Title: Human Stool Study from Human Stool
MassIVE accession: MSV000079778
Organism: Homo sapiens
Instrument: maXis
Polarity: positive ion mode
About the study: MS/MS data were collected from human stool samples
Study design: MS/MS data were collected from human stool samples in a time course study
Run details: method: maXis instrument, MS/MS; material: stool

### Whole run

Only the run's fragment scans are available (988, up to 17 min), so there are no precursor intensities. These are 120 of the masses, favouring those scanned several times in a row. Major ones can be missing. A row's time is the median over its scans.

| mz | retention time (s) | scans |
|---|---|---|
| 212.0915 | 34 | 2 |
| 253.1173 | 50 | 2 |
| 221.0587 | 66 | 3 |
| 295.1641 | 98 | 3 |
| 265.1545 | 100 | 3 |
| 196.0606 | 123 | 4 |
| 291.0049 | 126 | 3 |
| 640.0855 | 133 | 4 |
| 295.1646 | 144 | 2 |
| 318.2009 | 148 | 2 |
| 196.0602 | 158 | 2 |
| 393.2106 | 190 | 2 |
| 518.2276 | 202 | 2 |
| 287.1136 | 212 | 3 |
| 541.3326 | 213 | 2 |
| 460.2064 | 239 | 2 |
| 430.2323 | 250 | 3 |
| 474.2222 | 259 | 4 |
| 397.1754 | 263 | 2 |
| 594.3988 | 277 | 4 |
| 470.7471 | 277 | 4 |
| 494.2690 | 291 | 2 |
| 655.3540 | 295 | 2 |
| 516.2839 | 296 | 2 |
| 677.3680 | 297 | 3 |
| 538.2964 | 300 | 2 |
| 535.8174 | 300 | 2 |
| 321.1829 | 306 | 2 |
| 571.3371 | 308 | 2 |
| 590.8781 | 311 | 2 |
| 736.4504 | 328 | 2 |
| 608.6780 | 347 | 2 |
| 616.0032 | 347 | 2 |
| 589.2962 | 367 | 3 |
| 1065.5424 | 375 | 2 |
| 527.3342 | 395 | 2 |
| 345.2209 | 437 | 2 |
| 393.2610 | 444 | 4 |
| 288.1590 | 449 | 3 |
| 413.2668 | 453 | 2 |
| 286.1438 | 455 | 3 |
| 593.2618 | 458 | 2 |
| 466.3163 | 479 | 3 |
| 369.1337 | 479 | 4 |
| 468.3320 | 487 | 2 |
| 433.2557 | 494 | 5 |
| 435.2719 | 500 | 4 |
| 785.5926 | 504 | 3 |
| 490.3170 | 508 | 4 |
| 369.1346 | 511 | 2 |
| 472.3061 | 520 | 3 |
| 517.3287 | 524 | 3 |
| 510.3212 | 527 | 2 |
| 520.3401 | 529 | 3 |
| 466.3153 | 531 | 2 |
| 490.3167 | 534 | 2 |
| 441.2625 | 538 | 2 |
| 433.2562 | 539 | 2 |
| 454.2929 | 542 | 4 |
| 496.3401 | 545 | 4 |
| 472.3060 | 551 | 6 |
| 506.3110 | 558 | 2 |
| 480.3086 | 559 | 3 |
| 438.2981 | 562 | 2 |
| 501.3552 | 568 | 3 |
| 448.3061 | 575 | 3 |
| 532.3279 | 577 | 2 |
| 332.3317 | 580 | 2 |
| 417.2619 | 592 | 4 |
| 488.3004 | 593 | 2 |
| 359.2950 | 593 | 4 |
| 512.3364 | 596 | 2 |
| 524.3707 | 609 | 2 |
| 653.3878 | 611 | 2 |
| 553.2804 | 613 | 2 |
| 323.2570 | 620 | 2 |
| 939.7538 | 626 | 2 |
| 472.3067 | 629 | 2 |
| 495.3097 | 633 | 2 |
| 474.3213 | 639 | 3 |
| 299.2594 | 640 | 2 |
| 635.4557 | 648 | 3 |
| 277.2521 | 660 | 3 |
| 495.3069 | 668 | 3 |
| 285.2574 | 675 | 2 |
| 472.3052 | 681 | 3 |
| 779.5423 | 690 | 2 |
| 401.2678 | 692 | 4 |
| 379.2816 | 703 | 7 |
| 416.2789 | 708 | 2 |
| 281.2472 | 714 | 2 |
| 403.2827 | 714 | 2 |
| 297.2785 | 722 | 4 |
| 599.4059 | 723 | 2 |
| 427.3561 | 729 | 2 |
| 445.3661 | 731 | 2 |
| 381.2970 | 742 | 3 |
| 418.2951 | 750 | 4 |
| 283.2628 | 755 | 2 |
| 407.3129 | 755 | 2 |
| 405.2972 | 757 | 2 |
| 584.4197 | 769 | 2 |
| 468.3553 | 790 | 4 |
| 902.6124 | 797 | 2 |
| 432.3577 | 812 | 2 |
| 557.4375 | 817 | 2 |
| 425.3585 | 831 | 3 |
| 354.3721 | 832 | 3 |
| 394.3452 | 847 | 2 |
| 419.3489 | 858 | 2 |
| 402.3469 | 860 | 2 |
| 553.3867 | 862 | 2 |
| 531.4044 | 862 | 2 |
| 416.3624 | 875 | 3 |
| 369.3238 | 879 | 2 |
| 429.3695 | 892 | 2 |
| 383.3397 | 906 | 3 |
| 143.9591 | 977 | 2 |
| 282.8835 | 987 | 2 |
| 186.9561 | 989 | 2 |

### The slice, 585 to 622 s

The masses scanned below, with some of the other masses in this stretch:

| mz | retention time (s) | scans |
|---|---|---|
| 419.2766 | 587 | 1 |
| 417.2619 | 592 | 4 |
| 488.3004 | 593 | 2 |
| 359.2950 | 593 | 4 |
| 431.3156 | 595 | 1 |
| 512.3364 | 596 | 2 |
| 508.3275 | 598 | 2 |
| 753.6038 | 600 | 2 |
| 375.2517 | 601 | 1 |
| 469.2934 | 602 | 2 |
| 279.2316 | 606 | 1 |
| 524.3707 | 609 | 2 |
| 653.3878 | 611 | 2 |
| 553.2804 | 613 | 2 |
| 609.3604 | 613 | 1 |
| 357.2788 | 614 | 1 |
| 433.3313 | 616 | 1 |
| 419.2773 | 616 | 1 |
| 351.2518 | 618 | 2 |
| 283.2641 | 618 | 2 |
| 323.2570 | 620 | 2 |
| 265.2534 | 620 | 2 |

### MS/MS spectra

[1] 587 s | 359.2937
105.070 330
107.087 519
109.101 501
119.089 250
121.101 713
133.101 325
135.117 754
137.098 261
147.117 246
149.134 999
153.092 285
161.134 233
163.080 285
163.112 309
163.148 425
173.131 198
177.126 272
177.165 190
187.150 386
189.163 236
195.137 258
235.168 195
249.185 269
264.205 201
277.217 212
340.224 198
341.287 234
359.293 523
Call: Composition C24H39O2+; not identified further.
Fragment ions: 359.293 = C24H39O2+ precursor | 277.217 = C18H29O2+ (loss of C6H10) | 249.185 = C16H25O2+ (loss of C8H14) | 235.168 = C15H23O2+ (loss of C9H16) | 195.137 = C12H19O2+ (loss of C12H20) | 189.163 = C14H21+ (loss of C10H18O2) | 177.165 = C13H21+ (loss of C11H18O2) | 163.148 = C12H19+ (loss of C12H20O2) | 163.112 = C11H15O+ (loss of C13H24O) | 153.092 = C9H13O2+ | 147.117 = C11H15+ | 135.117 = C10H15+ | 133.101 = C10H13+ | 121.101 = C9H13+ | 109.101 = C8H13+ | 107.087 = C8H11+ | 105.070 = C8H9+

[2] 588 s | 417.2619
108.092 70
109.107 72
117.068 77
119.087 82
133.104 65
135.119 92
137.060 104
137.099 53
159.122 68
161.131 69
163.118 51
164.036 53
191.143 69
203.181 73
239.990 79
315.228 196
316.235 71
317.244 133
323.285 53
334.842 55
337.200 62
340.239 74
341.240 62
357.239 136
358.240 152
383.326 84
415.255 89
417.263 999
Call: Ion formula probably C25H37O5+. A better scan would help confirm this.

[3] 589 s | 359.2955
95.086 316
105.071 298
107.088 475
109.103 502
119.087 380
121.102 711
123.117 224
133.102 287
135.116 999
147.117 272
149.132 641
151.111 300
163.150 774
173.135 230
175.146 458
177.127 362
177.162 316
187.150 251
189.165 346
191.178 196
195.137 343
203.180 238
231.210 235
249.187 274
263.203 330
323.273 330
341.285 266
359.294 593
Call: [M+H-H2O]+ of C24H40O3; best candidate, uncertain: Lithocholic acid, CC(CCC(=O)O)C1CCC2C3CCC4CC(O)CCC4(C)C3CCC12C. Class: Steroids and steroid derivatives.
Fragment ions: 359.294 = C24H39O2+ precursor | 341.285 = C24H37O+ (loss of H2O) | 323.273 = C24H35+ (loss of 2 H2O) | 249.187 = C16H25O2+ (loss of C8H14) | 231.210 = C17H27+ (loss of C7H12O2) | 203.180 = C15H23+ (loss of C9H16O2) | 195.137 = C12H19O2+ (loss of C12H20) | 189.165 = C14H21+ (loss of C10H18O2) | 177.162 = C13H21+ (loss of C11H18O2) | 177.127 = C12H17O+ (loss of C12H22O) | 151.111 = C10H15O+ | 149.132 = C11H17+ | 147.117 = C11H15+ | 135.116 = C10H15+ | 133.102 = C10H13+ | 123.117 = C9H15+ | 121.102 = C9H13+ | 119.087 = C9H11+ | 95.086 = C7H11+
Structure candidates for C24H40O3 [M+H-H2O]+, most likely first: 0.56 Lithocholic acid, CC(CCC(=O)O)C1CCC2C3CCC4CC(O)CCC4(C)C3CCC12C | 0.04 CC(CCC(=O)O)C1CCC2C3CCC4CCCC(O)C4(C)C3CCC12C | 0.03 7alpha-Hydroxy-5beta-cholan-24-oic Acid, CC(CCC(=O)O)C1CCC2C3C(O)CC4CCCCC4(C)C3CCC12C | 0.37 something else

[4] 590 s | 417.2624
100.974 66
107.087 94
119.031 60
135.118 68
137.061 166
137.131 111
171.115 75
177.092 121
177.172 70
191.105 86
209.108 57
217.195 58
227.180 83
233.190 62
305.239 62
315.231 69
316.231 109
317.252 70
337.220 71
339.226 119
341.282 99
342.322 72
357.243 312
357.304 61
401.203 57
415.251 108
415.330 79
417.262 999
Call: Ion formula probably C25H37O5+.

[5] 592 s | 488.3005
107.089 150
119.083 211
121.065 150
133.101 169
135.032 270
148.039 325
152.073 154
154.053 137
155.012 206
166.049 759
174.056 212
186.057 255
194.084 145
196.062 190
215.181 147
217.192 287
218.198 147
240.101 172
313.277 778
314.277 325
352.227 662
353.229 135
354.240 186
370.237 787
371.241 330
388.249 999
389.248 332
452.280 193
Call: Ion formula probably C28H42NO6+.
Fragment ions: 452.280 = C28H38NO4+ (loss of 2 H2O) | 389.248 = C27H33O2+ | 388.249 = C23H34NO4+ (loss of C5H8O2) | 370.237 = C23H32NO3+ (loss of C5H10O3) | 352.227 = C23H30NO2+ (loss of C5H12O4) | 240.101 = C15H14NO2+ | 196.062 = C9H10NO4+ | 174.056 = C10H8NO2+ | 166.049 = C8H8NO3+ | 148.039 = C8H6NO2+ | 133.101 = C10H13+ | 121.065 = C8H9O+

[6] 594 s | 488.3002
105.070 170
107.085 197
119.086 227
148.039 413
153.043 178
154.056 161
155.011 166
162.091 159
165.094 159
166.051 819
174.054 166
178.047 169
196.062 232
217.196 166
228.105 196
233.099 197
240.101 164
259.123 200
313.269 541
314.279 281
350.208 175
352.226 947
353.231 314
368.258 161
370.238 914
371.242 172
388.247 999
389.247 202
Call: Ion formula probably C28H42NO6+.
Fragment ions: 388.247 = C23H34NO4+ (loss of C5H8O2) | 370.238 = C23H32NO3+ (loss of C5H10O3) | 368.258 = C24H34NO2+ (loss of C4H8O4) | 352.226 = C23H30NO2+ (loss of C5H12O4) | 240.101 = C15H14NO2+ | 217.196 = C16H25+ | 196.062 = C9H10NO4+ | 174.054 = C10H8NO2+ | 166.051 = C8H8NO3+ | 162.091 = C10H12NO+ | 148.039 = C8H6NO2+ | 119.086 = C9H11+ | 107.085 = C8H11+ | 105.070 = C8H9+

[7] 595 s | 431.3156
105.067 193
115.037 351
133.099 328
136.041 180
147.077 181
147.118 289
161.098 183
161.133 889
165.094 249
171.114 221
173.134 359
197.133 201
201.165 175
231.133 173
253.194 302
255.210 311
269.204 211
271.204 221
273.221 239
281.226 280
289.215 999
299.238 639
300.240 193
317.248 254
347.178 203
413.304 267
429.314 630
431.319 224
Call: Likely Hecogenin, CC1CCC2(OC1)OC1CC3C4CCC5CC(O)CCC5(C)C4CC(=O)C3(C)C1C2C or a close isomer (C27H42O4, [M+H]+).

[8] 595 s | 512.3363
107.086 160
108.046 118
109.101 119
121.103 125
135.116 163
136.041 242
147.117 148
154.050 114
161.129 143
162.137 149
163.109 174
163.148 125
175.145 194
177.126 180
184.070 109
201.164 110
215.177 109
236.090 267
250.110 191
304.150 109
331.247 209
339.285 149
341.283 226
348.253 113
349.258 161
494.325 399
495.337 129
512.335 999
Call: Ion C31H46NO5+, likely [M+H]+ of C31H45NO5; structure open. Class: Steroids and steroid derivatives. A better scan would help confirm this.
Fragment ions: 512.335 = C31H46NO5+ precursor | 494.325 = C31H44NO4+ (loss of H2O) | 348.253 = C21H34NO3+ (loss of C10H12O2) | 341.283 = C24H37O+ (loss of C7H9NO4) | 331.247 = C18H35O5+ (loss of C13H11N) | 236.090 = C12H14NO4+ | 201.164 = C15H21+ | 177.126 = C12H17O+ | 163.148 = C12H19+ | 154.050 = C7H8NO3+ | 147.117 = C11H15+ | 135.116 = C10H15+ | 109.101 = C8H13+ | 107.086 = C8H11+
Structure candidates for C31H45NO5 [M+H]+, most likely first: 0.14 CC(CCC(=O)Nc1ccc(O)c(C(=O)O)c1)C1CCC2C3CCC4CC(O)CCC4(C)C3CCC12C (in silico) | 0.05 CC(CCC(=O)Nc1ccc(O)c(C(=O)O)c1)C1CCC2C3C(O)CC4CCCCC4(C)C3CCC12C | 0.81 something else

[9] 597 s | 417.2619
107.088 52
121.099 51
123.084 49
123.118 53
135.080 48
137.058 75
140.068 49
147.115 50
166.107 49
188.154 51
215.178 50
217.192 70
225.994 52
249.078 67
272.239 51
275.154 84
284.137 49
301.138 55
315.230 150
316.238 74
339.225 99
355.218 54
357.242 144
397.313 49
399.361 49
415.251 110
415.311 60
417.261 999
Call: Ion formula probably C23H38NaO5+. A better scan would help confirm this.

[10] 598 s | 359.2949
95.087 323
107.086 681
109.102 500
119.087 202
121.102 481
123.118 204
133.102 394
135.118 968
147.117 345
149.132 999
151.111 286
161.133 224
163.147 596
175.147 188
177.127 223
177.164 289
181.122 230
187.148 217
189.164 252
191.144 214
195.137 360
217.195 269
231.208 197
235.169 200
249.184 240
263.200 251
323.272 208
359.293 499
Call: Composition C24H39O2+; not identified further.
Fragment ions: 359.293 = C24H39O2+ precursor | 323.272 = C24H35+ (loss of 2 H2O) | 263.200 = C17H27O2+ (loss of C7H12) | 249.184 = C16H25O2+ (loss of C8H14) | 235.169 = C15H23O2+ (loss of C9H16) | 217.195 = C16H25+ (loss of C8H14O2) | 195.137 = C12H19O2+ (loss of C12H20) | 191.144 = C13H19O+ (loss of C11H20O) | 189.164 = C14H21+ (loss of C10H18O2) | 187.148 = C14H19+ (loss of C10H20O2) | 181.122 = C11H17O2+ (loss of C13H22) | 177.164 = C13H21+ (loss of C11H18O2) | 177.127 = C12H17O+ (loss of C12H22O) | 175.147 = C13H19+ (loss of C11H20O2) | 163.147 = C12H19+ (loss of C12H20O2) | 161.133 = C12H17+ (loss of C12H22O2) | 151.111 = C10H15O+ | 149.132 = C11H17+ | 147.117 = C11H15+ | 135.118 = C10H15+ | 133.102 = C10H13+ | 121.102 = C9H13+ | 109.102 = C8H13+ | 107.086 = C8H11+ | 95.087 = C7H11+

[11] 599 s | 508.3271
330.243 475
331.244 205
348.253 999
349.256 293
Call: Ion formula probably C28H46NO7+.
Fragment ions: 348.253 = C21H34NO3+ (loss of C7H12O4) | 330.243 = C21H32NO2+ (loss of C7H14O5)

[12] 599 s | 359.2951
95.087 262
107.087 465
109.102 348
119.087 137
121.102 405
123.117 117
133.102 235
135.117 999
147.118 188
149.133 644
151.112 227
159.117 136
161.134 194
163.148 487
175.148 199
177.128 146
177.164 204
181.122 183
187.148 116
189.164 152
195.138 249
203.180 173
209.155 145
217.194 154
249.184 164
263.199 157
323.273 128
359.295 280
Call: Composition C24H39O2+; not identified further.
Fragment ions: 359.295 = C24H39O2+ precursor | 323.273 = C24H35+ (loss of 2 H2O) | 263.199 = C17H27O2+ (loss of C7H12) | 249.184 = C16H25O2+ (loss of C8H14) | 217.194 = C16H25+ (loss of C8H14O2) | 209.155 = C13H21O2+ (loss of C11H18) | 203.180 = C15H23+ (loss of C9H16O2) | 195.138 = C12H19O2+ (loss of C12H20) | 189.164 = C14H21+ (loss of C10H18O2) | 187.148 = C14H19+ (loss of C10H20O2) | 181.122 = C11H17O2+ (loss of C13H22) | 177.164 = C13H21+ (loss of C11H18O2) | 177.128 = C12H17O+ (loss of C12H22O) | 175.148 = C13H19+ (loss of C11H20O2) | 163.148 = C12H19+ (loss of C12H20O2) | 161.134 = C12H17+ (loss of C12H22O2) | 159.117 = C12H15+ | 151.112 = C10H15O+ | 149.133 = C11H17+ | 135.117 = C10H15+ | 133.102 = C10H13+ | 123.117 = C9H15+ | 121.102 = C9H13+ | 109.102 = C8H13+ | 107.087 = C8H11+

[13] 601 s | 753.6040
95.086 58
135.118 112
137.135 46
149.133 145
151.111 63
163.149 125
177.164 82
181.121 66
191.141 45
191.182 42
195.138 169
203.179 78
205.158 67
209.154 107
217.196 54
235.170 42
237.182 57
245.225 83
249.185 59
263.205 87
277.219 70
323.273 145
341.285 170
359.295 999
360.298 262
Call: Composition C48H81O6+; not identified further. Class: Steroids and steroid derivatives.
Fragment ions: 359.295 = C24H39O2+ | 341.285 = C24H37O+ | 323.273 = C24H35+ | 249.185 = C16H25O2+ | 245.225 = C18H29+ | 235.170 = C15H23O2+ | 217.196 = C16H25+ | 209.154 = C13H21O2+ | 205.158 = C14H21O+ | 203.179 = C15H23+ | 195.138 = C12H19O2+ | 181.121 = C11H17O2+ | 177.164 = C13H21+ | 163.149 = C12H19+ | 151.111 = C10H15O+ | 149.133 = C11H17+ | 135.118 = C10H15+ | 95.086 = C7H11+

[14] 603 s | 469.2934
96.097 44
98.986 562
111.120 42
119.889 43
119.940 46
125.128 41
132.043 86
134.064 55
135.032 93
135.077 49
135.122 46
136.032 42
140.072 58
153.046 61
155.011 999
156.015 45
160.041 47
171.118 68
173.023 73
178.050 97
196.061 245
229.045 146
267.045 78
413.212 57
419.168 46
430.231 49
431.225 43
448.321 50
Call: Tentatively the lipid LPG O-16:1 (C22H45O8P, [M+H]+). A better scan would help confirm this.
Fragment ions: 171.118 = C13H15+ | 155.011 = C3H8O5P+

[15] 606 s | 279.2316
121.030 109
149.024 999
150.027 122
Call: Ion formula probably C18H31O2+. A better scan would help confirm this. Some main peaks are unassigned, so the spectrum may be mixed.

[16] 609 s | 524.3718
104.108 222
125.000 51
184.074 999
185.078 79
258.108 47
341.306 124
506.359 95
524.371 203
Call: Lipid: LPC 18:0 (C26H54NO7P, [M+H]+).
Fragment ions: 524.371 = C26H55NO7P+ precursor | 506.359 = C26H53NO6P+ (loss of H2O) | 341.306 = C21H41O3+ (loss of C5H14NO4P) | 184.074 = C5H15NO4P+ | 125.000 = C2H6O4P+ | 104.108 = C5H14NO+

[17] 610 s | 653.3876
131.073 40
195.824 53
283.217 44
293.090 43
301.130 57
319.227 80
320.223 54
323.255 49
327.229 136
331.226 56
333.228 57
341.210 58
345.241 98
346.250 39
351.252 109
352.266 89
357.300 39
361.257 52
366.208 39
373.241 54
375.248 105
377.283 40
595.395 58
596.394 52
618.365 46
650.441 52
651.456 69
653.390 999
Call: Ion C33H58NaO11+, likely [M+Na]+ of C33H58O11; structure open. Another ion of the same compound would help confirm this.
Fragment ions: 653.390 = C33H58NaO11+ precursor | 375.248 = C21H36NaO4+ | 361.257 = C19H37O6+ | 357.300 = C21H41O4+ | 333.228 = C17H33O6+ | 327.229 = C20H32NaO2+ | 323.255 = C18H36NaO3+ | 319.227 = C20H31O3+ | 301.130 = C14H21O7+

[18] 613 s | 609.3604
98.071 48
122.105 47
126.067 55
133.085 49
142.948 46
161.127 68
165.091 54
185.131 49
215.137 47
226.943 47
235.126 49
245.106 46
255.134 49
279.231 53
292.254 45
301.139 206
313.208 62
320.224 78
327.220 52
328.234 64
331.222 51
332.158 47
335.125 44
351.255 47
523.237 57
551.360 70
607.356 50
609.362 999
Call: Composition C31H54NaO10+; not identified further. Another ion of the same compound would help confirm this.

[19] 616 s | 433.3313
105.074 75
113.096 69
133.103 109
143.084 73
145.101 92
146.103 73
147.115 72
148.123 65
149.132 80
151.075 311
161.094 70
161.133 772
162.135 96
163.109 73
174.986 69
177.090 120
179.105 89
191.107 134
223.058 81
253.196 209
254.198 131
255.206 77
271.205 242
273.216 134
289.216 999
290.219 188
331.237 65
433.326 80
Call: Likely Chlorogenin, CC1CCC2(OC1)OC1CC3C4CC(O)C5CC(O)CCC5(C)C4CCC3(C)C1C2C or a close isomer (C27H44O4, [M+H]+). Class: Prenol lipids.
Fragment ions: 289.216 = C19H29O2+ (loss of C8H16O2) | 271.205 = C19H27O+ (loss of C8H18O3) | 191.107 = C12H15O2+ | 177.090 = C11H13O2+ | 161.133 = C12H17+ | 151.075 = C9H11O2+ | 149.132 = C11H17+ | 145.101 = C11H13+ | 143.084 = C11H11+ | 113.096 = C7H13O+

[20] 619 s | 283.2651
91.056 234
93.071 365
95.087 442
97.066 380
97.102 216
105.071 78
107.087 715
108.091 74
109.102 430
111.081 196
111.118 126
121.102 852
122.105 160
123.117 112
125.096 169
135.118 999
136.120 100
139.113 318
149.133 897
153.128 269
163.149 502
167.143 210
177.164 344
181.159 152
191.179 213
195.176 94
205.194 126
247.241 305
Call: Composition C18H35O2+; not identified further. Another ion of the same compound would help confirm this.
Fragment ions: 247.241 = C18H31+ (loss of 2 H2O) | 205.194 = C15H25+ | 195.176 = C13H23O+ (loss of C5H12O) | 181.159 = C12H21O+ (loss of C6H14O) | 167.143 = C11H19O+ (loss of C7H16O) | 153.128 = C10H17O+ (loss of C8H18O) | 149.133 = C11H17+ | 139.113 = C9H15O+ (loss of C9H20O) | 135.118 = C10H15+ | 125.096 = C8H13O+ (loss of C10H22O) | 123.117 = C9H15+ (loss of C9H20O2) | 121.102 = C9H13+ | 111.081 = C7H11O+ (loss of C11H24O) | 109.102 = C8H13+ (loss of C10H22O2) | 107.087 = C8H11+ | 97.102 = C7H13+ (loss of C11H22O2) | 97.066 = C6H9O+ (loss of C12H26O) | 95.087 = C7H11+ (loss of C11H24O2) | 93.071 = C7H9+

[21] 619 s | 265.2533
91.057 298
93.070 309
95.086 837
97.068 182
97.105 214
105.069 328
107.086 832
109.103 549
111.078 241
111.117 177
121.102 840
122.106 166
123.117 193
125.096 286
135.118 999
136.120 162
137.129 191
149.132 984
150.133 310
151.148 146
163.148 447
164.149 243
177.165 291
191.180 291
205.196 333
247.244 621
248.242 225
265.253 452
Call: Ion formula probably C18H33O+.
Fragment ions: 265.253 = C18H33O+ precursor | 247.244 = C18H31+ (loss of H2O) | 205.196 = C15H25+ (loss of C3H8O) | 191.180 = C14H23+ (loss of C4H10O) | 163.148 = C12H19+ (loss of C6H14O) | 151.148 = C11H19+ (loss of C7H14O) | 149.132 = C11H17+ (loss of C7H16O) | 125.096 = C8H13O+ (loss of C10H20) | 123.117 = C9H15+ (loss of C9H18O) | 121.102 = C9H13+ (loss of C9H20O) | 111.117 = C8H15+ (loss of C10H18O) | 107.086 = C8H11+ (loss of C10H22O) | 105.069 = C8H9+ | 95.086 = C7H11+ (loss of C11H22O) | 93.070 = C7H9+ (loss of C11H24O)

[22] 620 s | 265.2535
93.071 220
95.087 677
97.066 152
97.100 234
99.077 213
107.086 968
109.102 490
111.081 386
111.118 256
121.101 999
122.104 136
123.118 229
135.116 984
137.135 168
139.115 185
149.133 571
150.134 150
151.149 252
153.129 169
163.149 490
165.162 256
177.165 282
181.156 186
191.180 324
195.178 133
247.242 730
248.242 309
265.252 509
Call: Composition C18H33O+; not identified further.
Fragment ions: 265.252 = C18H33O+ precursor | 247.242 = C18H31+ (loss of H2O) | 191.180 = C14H23+ (loss of C4H10O) | 177.165 = C13H21+ (loss of C5H12O) | 163.149 = C12H19+ (loss of C6H14O) | 151.149 = C11H19+ (loss of C7H14O) | 149.133 = C11H17+ (loss of C7H16O) | 135.116 = C10H15+ (loss of C8H18O) | 123.118 = C9H15+ (loss of C9H18O) | 121.101 = C9H13+ (loss of C9H20O) | 111.081 = C7H11O+ (loss of C11H22) | 109.102 = C8H13+ (loss of C10H20O) | 107.086 = C8H11+ (loss of C10H22O) | 97.100 = C7H13+ (loss of C11H20O) | 95.087 = C7H11+ (loss of C11H22O) | 93.071 = C7H9+ (loss of C11H24O)

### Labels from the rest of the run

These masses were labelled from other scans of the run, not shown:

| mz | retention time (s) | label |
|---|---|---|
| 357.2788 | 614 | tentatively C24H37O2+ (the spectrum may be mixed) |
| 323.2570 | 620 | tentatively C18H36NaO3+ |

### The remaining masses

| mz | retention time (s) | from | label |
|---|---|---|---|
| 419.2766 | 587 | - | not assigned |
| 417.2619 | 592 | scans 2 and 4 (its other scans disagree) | tentatively C25H37O5+ |
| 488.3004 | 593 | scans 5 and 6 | tentatively C28H42NO6+ |
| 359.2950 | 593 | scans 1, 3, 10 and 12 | tentatively Lithocholic acid, C24H40O3 [M+H-H2O]+ |
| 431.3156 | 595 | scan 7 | likely Hecogenin or an isomer, C27H42O4 [M+H]+ |
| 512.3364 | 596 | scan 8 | probably C31H45NO5 [M+H]+ |
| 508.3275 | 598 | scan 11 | tentatively C28H46NO7+ |
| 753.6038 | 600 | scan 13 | C48H81O6+ |
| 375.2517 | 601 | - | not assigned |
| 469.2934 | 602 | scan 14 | tentatively LPG O-16:1, C22H45O8P [M+H]+ |
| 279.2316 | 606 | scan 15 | tentatively C18H31O2+ (the spectrum may be mixed) |
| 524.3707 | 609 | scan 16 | LPC 18:0, C26H54NO7P [M+H]+ |
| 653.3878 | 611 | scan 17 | probably C33H58O11 [M+Na]+ |
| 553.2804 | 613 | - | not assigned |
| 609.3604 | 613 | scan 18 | probably C31H54NaO10+ |
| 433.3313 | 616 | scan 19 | likely Chlorogenin or an isomer, C27H44O4 [M+H]+ |
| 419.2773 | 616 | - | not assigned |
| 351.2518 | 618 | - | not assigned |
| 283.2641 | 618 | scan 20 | probably C18H35O2+ |
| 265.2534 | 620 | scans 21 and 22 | tentatively C18H33O+ |